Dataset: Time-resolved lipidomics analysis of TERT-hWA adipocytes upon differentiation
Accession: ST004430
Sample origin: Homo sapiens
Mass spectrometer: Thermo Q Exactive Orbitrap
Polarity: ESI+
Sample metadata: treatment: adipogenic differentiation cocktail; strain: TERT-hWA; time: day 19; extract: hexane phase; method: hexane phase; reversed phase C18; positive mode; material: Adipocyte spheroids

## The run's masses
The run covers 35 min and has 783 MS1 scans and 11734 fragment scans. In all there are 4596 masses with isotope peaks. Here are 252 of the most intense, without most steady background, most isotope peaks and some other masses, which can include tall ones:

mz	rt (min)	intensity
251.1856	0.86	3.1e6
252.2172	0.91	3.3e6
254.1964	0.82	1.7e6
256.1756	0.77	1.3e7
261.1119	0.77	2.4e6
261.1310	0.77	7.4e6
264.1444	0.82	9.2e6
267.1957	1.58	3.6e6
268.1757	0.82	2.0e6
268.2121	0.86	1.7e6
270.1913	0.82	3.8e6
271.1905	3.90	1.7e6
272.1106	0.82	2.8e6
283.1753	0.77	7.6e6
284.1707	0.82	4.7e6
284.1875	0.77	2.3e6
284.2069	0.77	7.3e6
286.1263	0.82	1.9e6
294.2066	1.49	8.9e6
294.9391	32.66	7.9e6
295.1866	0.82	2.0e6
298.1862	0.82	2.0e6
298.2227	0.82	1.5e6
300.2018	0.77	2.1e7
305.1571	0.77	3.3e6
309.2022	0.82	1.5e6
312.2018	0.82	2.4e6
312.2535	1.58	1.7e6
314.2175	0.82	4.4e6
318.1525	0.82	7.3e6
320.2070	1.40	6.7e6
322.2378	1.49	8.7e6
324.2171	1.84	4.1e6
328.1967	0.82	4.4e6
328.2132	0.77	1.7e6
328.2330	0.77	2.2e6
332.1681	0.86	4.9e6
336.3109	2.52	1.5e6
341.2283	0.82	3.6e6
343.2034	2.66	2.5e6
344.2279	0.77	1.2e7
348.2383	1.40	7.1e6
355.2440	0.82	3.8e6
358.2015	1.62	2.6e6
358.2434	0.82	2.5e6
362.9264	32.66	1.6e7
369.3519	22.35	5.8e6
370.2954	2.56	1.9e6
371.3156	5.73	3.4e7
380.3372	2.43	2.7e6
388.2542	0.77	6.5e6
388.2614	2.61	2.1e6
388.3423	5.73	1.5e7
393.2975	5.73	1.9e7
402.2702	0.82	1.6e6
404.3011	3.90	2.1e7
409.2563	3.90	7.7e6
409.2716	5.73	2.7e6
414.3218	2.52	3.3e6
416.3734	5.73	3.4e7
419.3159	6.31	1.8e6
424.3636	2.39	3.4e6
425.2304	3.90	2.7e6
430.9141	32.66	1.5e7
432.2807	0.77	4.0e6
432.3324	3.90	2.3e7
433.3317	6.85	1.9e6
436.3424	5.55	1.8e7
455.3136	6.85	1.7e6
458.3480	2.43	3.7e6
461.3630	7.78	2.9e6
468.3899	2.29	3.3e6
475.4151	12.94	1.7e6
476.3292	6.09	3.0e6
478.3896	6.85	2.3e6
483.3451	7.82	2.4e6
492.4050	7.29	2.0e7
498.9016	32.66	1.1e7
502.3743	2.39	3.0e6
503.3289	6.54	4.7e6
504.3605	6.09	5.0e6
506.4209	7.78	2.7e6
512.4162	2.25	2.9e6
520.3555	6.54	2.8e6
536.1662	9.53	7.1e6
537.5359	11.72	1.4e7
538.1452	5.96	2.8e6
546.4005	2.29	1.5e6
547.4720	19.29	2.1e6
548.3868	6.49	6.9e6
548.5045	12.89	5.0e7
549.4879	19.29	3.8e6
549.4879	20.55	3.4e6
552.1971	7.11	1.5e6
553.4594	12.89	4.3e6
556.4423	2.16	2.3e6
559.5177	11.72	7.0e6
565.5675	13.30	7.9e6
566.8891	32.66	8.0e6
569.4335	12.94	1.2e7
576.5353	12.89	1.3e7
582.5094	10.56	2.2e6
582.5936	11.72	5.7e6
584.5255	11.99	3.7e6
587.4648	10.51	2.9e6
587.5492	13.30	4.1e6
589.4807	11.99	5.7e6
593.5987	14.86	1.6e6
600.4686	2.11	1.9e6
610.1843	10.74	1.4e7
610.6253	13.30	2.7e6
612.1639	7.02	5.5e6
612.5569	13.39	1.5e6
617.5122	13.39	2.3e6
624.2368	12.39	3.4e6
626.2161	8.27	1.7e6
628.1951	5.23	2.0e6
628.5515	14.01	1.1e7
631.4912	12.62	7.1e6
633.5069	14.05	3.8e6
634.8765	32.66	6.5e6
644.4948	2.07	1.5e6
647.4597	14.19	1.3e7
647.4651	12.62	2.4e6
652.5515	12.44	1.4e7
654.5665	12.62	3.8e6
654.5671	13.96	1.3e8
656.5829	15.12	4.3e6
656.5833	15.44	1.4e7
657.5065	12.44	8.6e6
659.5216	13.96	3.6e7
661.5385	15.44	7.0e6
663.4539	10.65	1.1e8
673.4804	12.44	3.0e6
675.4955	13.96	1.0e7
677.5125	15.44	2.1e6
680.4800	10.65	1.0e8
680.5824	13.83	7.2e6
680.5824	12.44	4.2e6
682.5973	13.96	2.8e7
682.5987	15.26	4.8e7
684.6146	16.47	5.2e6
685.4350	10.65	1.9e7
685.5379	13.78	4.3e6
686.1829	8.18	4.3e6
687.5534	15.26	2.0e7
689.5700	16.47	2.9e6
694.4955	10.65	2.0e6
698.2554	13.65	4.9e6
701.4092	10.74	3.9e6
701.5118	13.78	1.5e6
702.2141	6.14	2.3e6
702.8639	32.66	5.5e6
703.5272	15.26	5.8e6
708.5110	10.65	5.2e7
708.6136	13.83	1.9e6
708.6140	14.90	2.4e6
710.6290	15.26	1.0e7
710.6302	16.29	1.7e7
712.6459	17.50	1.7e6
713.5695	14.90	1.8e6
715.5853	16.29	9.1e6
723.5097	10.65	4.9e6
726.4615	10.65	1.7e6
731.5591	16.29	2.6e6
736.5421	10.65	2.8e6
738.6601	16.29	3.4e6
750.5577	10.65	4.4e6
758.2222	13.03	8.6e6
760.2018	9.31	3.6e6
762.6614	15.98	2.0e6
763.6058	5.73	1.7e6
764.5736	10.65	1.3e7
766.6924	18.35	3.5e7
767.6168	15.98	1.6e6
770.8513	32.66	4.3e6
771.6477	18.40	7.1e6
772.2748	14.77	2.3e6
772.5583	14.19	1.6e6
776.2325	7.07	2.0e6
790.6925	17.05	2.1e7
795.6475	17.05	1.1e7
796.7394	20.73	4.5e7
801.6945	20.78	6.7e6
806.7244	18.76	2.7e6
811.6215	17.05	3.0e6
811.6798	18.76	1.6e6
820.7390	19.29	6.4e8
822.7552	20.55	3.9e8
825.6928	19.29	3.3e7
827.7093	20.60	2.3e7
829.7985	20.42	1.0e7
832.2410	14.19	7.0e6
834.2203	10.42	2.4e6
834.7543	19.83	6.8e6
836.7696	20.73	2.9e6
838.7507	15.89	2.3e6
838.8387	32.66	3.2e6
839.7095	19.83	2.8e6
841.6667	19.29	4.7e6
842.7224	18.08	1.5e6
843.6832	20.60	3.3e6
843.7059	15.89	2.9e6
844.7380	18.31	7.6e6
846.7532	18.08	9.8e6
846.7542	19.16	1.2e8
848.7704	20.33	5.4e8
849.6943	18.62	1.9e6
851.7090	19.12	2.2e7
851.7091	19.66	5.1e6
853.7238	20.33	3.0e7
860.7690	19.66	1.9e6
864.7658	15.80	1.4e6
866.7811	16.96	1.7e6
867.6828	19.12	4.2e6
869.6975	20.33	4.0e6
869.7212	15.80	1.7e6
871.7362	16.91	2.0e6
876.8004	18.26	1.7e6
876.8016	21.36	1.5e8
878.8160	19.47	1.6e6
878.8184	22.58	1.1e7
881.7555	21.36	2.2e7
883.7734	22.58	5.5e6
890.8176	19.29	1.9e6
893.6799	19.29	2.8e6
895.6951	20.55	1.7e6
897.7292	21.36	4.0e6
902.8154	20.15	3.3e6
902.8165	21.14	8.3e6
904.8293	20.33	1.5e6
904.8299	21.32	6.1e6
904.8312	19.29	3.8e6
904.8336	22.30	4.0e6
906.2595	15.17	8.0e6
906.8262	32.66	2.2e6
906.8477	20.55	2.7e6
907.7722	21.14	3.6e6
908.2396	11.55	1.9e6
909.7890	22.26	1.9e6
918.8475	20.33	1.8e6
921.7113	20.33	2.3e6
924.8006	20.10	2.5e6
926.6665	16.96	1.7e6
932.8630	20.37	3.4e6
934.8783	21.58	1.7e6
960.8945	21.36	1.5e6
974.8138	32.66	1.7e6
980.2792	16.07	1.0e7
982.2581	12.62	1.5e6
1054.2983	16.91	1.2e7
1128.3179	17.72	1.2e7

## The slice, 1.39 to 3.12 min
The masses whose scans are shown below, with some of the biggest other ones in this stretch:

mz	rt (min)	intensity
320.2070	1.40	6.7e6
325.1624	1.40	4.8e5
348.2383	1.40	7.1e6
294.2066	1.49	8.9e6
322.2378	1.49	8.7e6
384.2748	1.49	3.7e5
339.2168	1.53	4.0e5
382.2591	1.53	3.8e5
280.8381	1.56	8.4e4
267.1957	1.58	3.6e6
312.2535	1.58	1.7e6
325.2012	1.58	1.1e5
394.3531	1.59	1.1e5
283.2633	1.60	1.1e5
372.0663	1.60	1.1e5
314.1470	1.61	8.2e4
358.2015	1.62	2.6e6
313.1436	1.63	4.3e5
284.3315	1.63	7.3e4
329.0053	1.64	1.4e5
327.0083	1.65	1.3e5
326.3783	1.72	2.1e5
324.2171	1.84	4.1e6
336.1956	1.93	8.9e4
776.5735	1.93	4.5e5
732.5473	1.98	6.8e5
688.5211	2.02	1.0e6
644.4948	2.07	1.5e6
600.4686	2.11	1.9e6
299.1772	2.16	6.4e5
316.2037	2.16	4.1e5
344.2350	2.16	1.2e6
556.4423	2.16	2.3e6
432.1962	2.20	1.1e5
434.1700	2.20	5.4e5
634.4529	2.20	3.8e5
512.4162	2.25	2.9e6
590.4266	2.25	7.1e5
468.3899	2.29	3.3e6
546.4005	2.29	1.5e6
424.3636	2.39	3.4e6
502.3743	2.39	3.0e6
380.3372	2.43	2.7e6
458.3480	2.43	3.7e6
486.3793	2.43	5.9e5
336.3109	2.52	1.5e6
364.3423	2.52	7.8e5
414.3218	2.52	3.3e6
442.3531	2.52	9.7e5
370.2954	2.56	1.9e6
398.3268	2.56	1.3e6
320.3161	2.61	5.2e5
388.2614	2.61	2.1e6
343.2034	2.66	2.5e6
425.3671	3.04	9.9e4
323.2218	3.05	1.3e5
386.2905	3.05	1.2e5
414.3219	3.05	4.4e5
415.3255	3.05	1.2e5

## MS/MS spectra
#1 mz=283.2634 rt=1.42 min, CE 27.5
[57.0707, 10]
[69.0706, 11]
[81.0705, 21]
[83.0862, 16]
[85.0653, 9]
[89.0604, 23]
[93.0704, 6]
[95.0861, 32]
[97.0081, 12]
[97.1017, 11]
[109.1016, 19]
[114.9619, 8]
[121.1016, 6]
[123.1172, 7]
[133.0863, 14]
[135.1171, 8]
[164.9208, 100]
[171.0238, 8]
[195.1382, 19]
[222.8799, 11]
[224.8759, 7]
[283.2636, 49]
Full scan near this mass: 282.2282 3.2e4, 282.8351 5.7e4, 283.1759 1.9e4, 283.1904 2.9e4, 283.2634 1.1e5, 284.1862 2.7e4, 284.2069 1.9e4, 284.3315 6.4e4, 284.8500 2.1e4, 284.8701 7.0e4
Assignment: Likely formula C18H34O2 ([M+H]+, ion C18H35O2+). The spectrum may be mixed.

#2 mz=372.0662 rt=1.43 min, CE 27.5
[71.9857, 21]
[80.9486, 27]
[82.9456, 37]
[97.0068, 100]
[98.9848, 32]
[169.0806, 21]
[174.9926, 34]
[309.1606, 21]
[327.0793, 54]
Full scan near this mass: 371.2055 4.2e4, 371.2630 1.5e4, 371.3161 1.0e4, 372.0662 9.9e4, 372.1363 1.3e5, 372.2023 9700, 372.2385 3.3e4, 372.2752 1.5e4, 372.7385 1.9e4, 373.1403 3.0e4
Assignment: Reads as inorganic or metal-containing ion. This scan alone may not settle the call. The spectrum may be mixed.

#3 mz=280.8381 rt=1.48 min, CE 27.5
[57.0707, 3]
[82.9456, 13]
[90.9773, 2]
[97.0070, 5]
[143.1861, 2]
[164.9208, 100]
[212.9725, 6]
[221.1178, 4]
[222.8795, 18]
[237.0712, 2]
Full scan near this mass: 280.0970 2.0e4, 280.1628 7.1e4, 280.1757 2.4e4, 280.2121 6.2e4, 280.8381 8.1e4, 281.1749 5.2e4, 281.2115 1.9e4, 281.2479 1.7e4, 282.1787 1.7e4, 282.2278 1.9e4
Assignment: Reads as inorganic or metal-containing ion. The spectrum may be mixed.

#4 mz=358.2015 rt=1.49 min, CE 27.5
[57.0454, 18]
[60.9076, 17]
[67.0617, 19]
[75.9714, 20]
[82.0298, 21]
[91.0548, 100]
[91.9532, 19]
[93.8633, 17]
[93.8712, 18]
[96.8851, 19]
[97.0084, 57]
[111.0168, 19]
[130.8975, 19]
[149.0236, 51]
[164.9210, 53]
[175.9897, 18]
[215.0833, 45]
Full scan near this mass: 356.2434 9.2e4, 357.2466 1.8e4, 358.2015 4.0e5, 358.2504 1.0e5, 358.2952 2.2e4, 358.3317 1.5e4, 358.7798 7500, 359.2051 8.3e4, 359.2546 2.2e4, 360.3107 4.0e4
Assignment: Best ion formula, uncertain: C21H28NO4+. Some main peaks are unassigned, so the spectrum may be mixed.

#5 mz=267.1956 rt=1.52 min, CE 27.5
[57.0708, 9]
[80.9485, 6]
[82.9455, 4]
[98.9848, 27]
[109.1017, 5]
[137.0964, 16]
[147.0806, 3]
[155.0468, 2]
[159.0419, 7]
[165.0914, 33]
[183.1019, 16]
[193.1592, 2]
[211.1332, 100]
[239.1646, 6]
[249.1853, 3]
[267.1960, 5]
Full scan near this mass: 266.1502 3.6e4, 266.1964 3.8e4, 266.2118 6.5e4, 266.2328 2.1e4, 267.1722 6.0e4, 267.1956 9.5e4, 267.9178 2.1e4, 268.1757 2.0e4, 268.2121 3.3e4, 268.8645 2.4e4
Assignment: Likely formula C16H26O3 ([M+H]+, ion C16H27O3+). The spectrum may be mixed.
Annotated peaks: 57.0708 C4H9+; 109.1017 C8H13+; 137.0964 C9H13O+; 165.0914 C10H13O2+; 183.1019 C10H15O3+; 211.1332 C12H19O3+; 239.1646 C14H23O3+; 267.1960 C16H27O3+ (precursor)

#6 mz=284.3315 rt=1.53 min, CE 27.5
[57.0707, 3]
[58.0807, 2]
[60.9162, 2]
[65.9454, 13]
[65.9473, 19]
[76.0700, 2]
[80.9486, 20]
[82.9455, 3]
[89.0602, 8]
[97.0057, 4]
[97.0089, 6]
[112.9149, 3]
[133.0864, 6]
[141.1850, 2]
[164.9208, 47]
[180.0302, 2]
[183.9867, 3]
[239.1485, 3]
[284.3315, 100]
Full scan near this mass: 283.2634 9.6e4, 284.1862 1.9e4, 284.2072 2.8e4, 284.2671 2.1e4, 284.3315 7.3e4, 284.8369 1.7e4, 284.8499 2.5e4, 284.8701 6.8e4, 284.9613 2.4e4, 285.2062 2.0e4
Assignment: Small ions: 57.0707 C4H9+. Formula: undetermined. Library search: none. The spectrum may be mixed.

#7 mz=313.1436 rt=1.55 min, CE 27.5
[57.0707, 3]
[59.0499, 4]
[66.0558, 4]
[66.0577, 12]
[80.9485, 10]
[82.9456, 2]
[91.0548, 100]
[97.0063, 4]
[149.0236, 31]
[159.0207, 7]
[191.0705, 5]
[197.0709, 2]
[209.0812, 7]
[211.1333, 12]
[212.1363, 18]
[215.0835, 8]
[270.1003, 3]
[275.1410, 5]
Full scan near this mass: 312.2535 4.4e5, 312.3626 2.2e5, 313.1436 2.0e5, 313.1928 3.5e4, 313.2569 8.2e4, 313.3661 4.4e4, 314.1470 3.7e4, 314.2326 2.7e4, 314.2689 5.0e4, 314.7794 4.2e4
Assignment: [M+H]+ of C19H20O4; probably Benzyl butyl phthalate, CCCCOC(=O)c1ccccc1C(=O)OCc1ccccc1 or a near isomer. The spectrum may be mixed.
Annotated peaks: 91.0548 C7H7+; 149.0236 C8H5O3+; 191.0705 C11H11O3+; 209.0812 C11H13O4+

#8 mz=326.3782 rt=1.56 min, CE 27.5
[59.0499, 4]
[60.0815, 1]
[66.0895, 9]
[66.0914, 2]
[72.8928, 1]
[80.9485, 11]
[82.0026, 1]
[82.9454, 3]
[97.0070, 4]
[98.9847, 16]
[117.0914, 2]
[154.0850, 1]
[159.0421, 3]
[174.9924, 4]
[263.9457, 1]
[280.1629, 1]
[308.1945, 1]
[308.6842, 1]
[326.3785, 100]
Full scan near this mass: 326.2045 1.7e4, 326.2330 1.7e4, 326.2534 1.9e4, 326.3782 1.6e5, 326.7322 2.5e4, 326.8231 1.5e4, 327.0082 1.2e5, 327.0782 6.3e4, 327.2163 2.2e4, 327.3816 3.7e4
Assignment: Best ion formula, uncertain: C22H48N+.

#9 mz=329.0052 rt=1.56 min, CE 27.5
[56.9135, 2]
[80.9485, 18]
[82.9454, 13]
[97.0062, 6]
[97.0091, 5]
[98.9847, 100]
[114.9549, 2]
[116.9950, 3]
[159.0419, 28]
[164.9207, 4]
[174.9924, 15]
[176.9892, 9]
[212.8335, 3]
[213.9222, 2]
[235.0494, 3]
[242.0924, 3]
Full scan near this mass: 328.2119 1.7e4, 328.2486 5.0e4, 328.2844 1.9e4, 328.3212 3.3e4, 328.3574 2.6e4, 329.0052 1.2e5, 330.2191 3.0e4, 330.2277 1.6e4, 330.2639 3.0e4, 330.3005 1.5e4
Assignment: Best ion formula, uncertain: C9H19Cl3O4P+. What was isolated is the M+2 isotope of that ion.

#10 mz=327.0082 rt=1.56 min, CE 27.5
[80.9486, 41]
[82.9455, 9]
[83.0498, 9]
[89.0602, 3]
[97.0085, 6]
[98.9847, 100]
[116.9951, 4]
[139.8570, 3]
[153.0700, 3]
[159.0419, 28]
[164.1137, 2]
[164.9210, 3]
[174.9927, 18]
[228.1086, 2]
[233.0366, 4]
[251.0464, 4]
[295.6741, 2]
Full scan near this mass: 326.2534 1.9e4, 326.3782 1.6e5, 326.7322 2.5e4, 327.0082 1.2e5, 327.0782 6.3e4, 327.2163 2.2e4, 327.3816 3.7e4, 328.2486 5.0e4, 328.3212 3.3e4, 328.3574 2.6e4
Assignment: Best ion formula, uncertain: C9H19Cl3O4P+. The spectrum may be mixed.

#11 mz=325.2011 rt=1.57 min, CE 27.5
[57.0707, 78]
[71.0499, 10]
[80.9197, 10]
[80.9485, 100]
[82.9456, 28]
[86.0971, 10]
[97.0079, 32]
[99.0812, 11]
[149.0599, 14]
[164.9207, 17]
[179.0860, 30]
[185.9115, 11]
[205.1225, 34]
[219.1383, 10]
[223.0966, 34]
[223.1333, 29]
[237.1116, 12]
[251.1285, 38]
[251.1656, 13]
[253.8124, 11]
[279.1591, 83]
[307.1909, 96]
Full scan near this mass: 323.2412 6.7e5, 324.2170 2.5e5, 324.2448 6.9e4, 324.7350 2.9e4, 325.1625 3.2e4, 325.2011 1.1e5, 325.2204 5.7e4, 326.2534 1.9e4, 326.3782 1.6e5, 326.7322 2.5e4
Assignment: Precursor loses H2O to 307.1909, C2H6O to 279.1591. Small ions: 99.0812 C6H11O+, 86.0971 C5H12N+, 71.0499 C4H7O+, 57.0707 C4H9+. Formula: undetermined. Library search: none. The spectrum may be mixed.

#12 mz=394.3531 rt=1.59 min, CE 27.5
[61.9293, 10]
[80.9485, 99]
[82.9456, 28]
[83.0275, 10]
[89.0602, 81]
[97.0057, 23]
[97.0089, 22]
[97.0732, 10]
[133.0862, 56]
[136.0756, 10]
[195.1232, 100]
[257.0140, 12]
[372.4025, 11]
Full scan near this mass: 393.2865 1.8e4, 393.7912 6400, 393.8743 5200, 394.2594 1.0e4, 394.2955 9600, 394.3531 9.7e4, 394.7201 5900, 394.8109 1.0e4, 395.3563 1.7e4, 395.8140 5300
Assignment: Likely formula C21H44O5 ([M+NH4]+, ion C21H48NO5+).
Chance of each structure for C21H44O5 [M+NH4]+: 2-[2-[2-(2-tridecoxyethoxy)ethoxy]ethoxy]ethanol, CCCCCCCCCCCCCOCCOCCOCCOCCO, p=0.23; CCCCCCCCCCCC(C)OCCOCCOCCOCCO (in silico), p=0.04; something else, p=0.73
Annotated peaks: 195.1232 C8H19O5+

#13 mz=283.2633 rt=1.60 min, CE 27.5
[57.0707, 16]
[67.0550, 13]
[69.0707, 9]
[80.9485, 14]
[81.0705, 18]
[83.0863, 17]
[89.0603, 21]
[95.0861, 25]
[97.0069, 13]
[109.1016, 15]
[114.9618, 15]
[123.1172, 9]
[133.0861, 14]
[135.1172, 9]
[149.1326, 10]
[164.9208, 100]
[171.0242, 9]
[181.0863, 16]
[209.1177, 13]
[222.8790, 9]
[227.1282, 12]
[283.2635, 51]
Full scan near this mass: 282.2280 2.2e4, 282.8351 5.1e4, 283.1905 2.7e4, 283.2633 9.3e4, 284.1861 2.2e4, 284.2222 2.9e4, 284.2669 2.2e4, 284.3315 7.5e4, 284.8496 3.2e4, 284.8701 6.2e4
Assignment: Likely formula C18H34O2 ([M+H]+, ion C18H35O2+). Some main peaks are unassigned, so the spectrum may be mixed. The spectrum may be mixed.

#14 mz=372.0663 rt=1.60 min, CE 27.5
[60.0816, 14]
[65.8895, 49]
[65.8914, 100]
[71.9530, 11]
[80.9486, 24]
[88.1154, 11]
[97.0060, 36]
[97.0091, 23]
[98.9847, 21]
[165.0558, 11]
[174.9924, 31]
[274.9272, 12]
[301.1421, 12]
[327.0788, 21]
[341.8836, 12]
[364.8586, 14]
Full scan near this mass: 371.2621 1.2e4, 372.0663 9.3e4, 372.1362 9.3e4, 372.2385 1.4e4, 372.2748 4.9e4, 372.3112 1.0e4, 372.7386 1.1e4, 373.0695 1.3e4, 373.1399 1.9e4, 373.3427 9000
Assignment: Reads as inorganic or metal-containing ion. This scan alone may not settle the call. The spectrum may be mixed.

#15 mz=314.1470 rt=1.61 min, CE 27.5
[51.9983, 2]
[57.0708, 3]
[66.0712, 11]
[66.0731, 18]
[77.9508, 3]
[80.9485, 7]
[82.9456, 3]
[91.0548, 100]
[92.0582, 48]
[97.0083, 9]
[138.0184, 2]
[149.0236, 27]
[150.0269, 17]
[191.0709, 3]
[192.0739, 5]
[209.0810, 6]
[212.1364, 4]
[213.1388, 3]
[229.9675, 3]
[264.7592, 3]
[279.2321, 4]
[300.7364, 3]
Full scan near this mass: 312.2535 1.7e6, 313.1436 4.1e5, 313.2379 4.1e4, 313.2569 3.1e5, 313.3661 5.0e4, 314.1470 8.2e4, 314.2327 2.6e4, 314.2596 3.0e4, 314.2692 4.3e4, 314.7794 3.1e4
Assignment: [M+H]+ of C19H20O4; probably Benzyl butyl phthalate, CCCCOC(=O)c1ccccc1C(=O)OCc1ccccc1 or a near isomer. Class: Benzene and substituted derivatives. What was isolated is the M+1 isotope of that ion. The spectrum may be mixed.

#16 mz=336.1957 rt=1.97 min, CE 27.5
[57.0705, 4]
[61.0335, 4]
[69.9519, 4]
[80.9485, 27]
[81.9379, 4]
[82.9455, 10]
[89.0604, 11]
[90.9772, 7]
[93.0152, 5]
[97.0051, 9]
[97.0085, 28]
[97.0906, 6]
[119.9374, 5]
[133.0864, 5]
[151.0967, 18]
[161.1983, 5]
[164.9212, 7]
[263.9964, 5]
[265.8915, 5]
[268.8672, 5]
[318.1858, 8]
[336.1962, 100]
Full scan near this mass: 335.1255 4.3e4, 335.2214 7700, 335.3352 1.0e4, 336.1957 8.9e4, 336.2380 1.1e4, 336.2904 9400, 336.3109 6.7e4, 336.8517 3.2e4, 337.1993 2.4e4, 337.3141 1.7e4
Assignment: Small ions: 133.0864 C6H13O3+, 89.0604 C4H9O2+, 57.0705 C4H9+. Formula: undetermined. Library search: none. The spectrum may be mixed.

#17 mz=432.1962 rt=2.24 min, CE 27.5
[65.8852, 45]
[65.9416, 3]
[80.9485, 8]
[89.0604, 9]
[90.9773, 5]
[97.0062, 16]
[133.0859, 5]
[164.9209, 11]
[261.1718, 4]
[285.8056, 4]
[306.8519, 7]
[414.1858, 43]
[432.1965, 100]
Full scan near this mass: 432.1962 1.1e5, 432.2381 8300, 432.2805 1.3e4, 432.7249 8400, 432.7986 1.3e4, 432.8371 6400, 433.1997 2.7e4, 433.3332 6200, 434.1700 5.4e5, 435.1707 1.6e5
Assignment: Precursor loses H2O to 414.1858. Small ions: 89.0604 C4H9O2+. Formula: undetermined. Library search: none.

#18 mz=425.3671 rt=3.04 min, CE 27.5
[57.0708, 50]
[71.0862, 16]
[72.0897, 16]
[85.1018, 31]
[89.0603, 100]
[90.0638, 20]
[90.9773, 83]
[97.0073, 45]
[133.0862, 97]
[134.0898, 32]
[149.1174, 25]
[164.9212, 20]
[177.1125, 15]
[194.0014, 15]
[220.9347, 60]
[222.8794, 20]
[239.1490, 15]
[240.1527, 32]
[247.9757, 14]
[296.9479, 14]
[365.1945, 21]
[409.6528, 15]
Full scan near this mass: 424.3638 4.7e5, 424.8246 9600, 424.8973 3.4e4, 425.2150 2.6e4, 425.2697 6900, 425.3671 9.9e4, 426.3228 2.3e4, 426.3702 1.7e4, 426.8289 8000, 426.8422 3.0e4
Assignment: Composition C22H50NO6+; not identified further. What was isolated is the M+1 isotope of that ion.

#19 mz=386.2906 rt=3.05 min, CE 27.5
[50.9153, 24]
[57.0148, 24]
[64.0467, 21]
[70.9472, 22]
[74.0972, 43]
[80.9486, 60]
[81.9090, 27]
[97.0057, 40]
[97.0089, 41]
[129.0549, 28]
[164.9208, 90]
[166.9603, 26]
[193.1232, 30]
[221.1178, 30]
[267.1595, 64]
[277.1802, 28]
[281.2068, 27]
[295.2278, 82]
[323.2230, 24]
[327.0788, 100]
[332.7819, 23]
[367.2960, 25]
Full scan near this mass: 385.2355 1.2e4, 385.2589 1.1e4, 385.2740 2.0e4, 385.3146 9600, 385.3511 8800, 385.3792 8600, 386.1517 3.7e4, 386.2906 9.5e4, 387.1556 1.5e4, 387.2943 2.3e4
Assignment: Best ion formula, uncertain: C21H40NO5+. This scan alone may not settle the call. Some main peaks are unassigned, so the spectrum may be mixed.

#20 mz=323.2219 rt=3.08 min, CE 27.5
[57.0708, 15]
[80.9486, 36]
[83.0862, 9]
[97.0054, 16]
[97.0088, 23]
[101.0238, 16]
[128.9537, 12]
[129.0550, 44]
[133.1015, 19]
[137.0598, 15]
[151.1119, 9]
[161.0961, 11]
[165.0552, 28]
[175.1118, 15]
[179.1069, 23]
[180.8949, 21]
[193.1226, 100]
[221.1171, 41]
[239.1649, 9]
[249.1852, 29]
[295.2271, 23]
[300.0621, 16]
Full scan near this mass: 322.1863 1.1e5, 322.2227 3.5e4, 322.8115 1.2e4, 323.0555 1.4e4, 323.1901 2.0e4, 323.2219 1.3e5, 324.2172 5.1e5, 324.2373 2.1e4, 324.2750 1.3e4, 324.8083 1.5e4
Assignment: Best ion formula, uncertain: C19H31O4+. The call may need more than this one scan.
Annotated peaks: 57.0708 C4H9+; 83.0862 C6H11+; 101.0238 C4H5O3+; 129.0550 C6H9O3+; 133.1015 C10H13+; 137.0598 C8H9O2+; 151.1119 C10H15O+; 161.0961 C11H13O+; 165.0552 C9H9O3+; 175.1118 C12H15O+; 179.1069 C11H15O2+; 193.1226 C12H17O2+; 239.1649 C14H23O3+; 249.1852 C16H25O2+; 295.2271 C18H31O3+

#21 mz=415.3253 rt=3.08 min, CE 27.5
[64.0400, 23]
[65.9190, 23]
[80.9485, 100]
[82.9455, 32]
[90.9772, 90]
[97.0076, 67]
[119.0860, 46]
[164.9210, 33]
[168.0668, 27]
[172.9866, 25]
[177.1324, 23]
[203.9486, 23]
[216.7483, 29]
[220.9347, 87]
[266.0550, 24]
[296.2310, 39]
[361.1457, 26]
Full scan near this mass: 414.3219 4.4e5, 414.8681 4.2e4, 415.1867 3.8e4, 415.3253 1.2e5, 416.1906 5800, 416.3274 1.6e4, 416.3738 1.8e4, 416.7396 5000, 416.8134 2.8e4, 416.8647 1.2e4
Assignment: Composition C23H44NO5+; not identified further. What was isolated is the M+1 isotope of that ion.

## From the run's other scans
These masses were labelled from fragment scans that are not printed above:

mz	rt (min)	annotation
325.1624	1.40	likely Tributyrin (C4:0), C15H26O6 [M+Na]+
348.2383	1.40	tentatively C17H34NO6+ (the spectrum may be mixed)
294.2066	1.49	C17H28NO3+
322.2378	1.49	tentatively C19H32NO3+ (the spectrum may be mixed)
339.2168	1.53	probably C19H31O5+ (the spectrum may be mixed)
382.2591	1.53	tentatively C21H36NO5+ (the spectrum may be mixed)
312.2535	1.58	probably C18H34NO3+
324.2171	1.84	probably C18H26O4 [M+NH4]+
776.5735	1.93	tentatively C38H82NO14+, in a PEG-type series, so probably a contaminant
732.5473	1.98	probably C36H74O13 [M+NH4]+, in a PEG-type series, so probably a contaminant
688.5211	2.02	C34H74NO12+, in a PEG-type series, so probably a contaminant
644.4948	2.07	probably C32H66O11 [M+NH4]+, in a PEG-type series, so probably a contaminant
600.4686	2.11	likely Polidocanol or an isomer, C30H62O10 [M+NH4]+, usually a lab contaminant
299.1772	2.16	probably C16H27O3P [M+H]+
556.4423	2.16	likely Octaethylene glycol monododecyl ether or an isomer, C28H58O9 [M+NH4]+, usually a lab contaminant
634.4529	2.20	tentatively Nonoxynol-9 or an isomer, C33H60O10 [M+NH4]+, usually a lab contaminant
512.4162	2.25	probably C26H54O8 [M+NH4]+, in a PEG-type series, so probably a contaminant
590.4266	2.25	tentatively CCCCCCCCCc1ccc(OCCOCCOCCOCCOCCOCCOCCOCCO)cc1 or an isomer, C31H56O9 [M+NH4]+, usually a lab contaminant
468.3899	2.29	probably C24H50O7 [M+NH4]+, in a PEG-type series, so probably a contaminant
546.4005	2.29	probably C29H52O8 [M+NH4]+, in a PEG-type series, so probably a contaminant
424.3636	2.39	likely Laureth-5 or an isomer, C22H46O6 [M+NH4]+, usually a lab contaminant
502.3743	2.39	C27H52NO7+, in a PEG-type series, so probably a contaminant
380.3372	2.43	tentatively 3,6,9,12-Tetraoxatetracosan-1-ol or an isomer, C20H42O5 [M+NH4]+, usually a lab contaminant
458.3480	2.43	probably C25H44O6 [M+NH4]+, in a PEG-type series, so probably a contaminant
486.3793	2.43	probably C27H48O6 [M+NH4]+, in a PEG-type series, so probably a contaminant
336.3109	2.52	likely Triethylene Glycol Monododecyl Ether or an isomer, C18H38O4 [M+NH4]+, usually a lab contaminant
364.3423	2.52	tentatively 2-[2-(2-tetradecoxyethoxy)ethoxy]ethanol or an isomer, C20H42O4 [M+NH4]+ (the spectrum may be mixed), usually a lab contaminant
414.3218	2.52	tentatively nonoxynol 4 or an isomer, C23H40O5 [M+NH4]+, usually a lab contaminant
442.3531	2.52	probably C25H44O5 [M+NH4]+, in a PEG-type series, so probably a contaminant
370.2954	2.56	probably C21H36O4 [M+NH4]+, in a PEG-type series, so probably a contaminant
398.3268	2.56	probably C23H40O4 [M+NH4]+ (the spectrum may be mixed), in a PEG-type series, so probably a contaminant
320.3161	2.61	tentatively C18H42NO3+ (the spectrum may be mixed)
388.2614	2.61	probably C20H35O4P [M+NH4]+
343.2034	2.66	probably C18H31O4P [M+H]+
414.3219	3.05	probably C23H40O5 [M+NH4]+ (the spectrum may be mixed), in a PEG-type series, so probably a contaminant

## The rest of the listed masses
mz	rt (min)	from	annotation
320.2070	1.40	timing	probably [M+NH4]+ of the molecule that gives 325.1624 (likely Tributyrin (C4:0))
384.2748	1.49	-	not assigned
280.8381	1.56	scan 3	probably an inorganic or metal-containing ion
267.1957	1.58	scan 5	probably C16H26O3 [M+H]+ (the spectrum may be mixed)
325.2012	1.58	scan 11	not assigned
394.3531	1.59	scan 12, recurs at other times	probably C21H44O5 [M+NH4]+ (perhaps background, or a peak's tail)
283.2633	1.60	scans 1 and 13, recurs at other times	probably C18H34O2 [M+H]+ (the spectrum may be mixed) (perhaps background, or a peak's tail)
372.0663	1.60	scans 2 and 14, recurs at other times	probably an inorganic or metal-containing ion (perhaps background, or a peak's tail)
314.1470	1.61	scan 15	perhaps an isotope peak of C19H21O4+
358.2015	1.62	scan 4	tentatively C21H28NO4+ (the spectrum may be mixed)
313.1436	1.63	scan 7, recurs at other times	likely Benzyl butyl phthalate or an isomer, C19H20O4 [M+H]+ (the spectrum may be mixed), usually a lab contaminant (perhaps background, or a peak's tail)
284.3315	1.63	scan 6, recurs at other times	not assigned (perhaps background, or a peak's tail)
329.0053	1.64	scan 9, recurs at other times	perhaps an isotope peak of C9H19Cl3O4P+ (perhaps background, or a peak's tail)
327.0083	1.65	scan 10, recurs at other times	tentatively C9H19Cl3O4P+ (the spectrum may be mixed) (perhaps background, or a peak's tail)
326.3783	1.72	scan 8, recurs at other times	tentatively C22H48N+ (perhaps background, or a peak's tail)
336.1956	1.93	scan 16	not assigned
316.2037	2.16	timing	probably [M+NH4]+ of the molecule that gives 299.1772 (C16H27O3P)
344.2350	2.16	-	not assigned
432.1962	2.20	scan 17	not assigned
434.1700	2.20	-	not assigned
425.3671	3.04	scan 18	perhaps an isotope peak of C22H50NO6+
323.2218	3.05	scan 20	tentatively C19H31O4+
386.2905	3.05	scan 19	tentatively C21H40NO5+ (the spectrum may be mixed)
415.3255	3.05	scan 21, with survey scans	probably an isotope peak of 414.3219

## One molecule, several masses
- At 1.40 min, 2 masses probably come from one molecule, likely Tributyrin (C4:0) (C15H26O6): 325.1624 [M+Na]+ and 320.2070 [M+NH4]+.
- At 2.16 min, 2 masses probably come from one molecule, C16H27O3P: 299.1772 [M+H]+ and 316.2037 [M+NH4]+.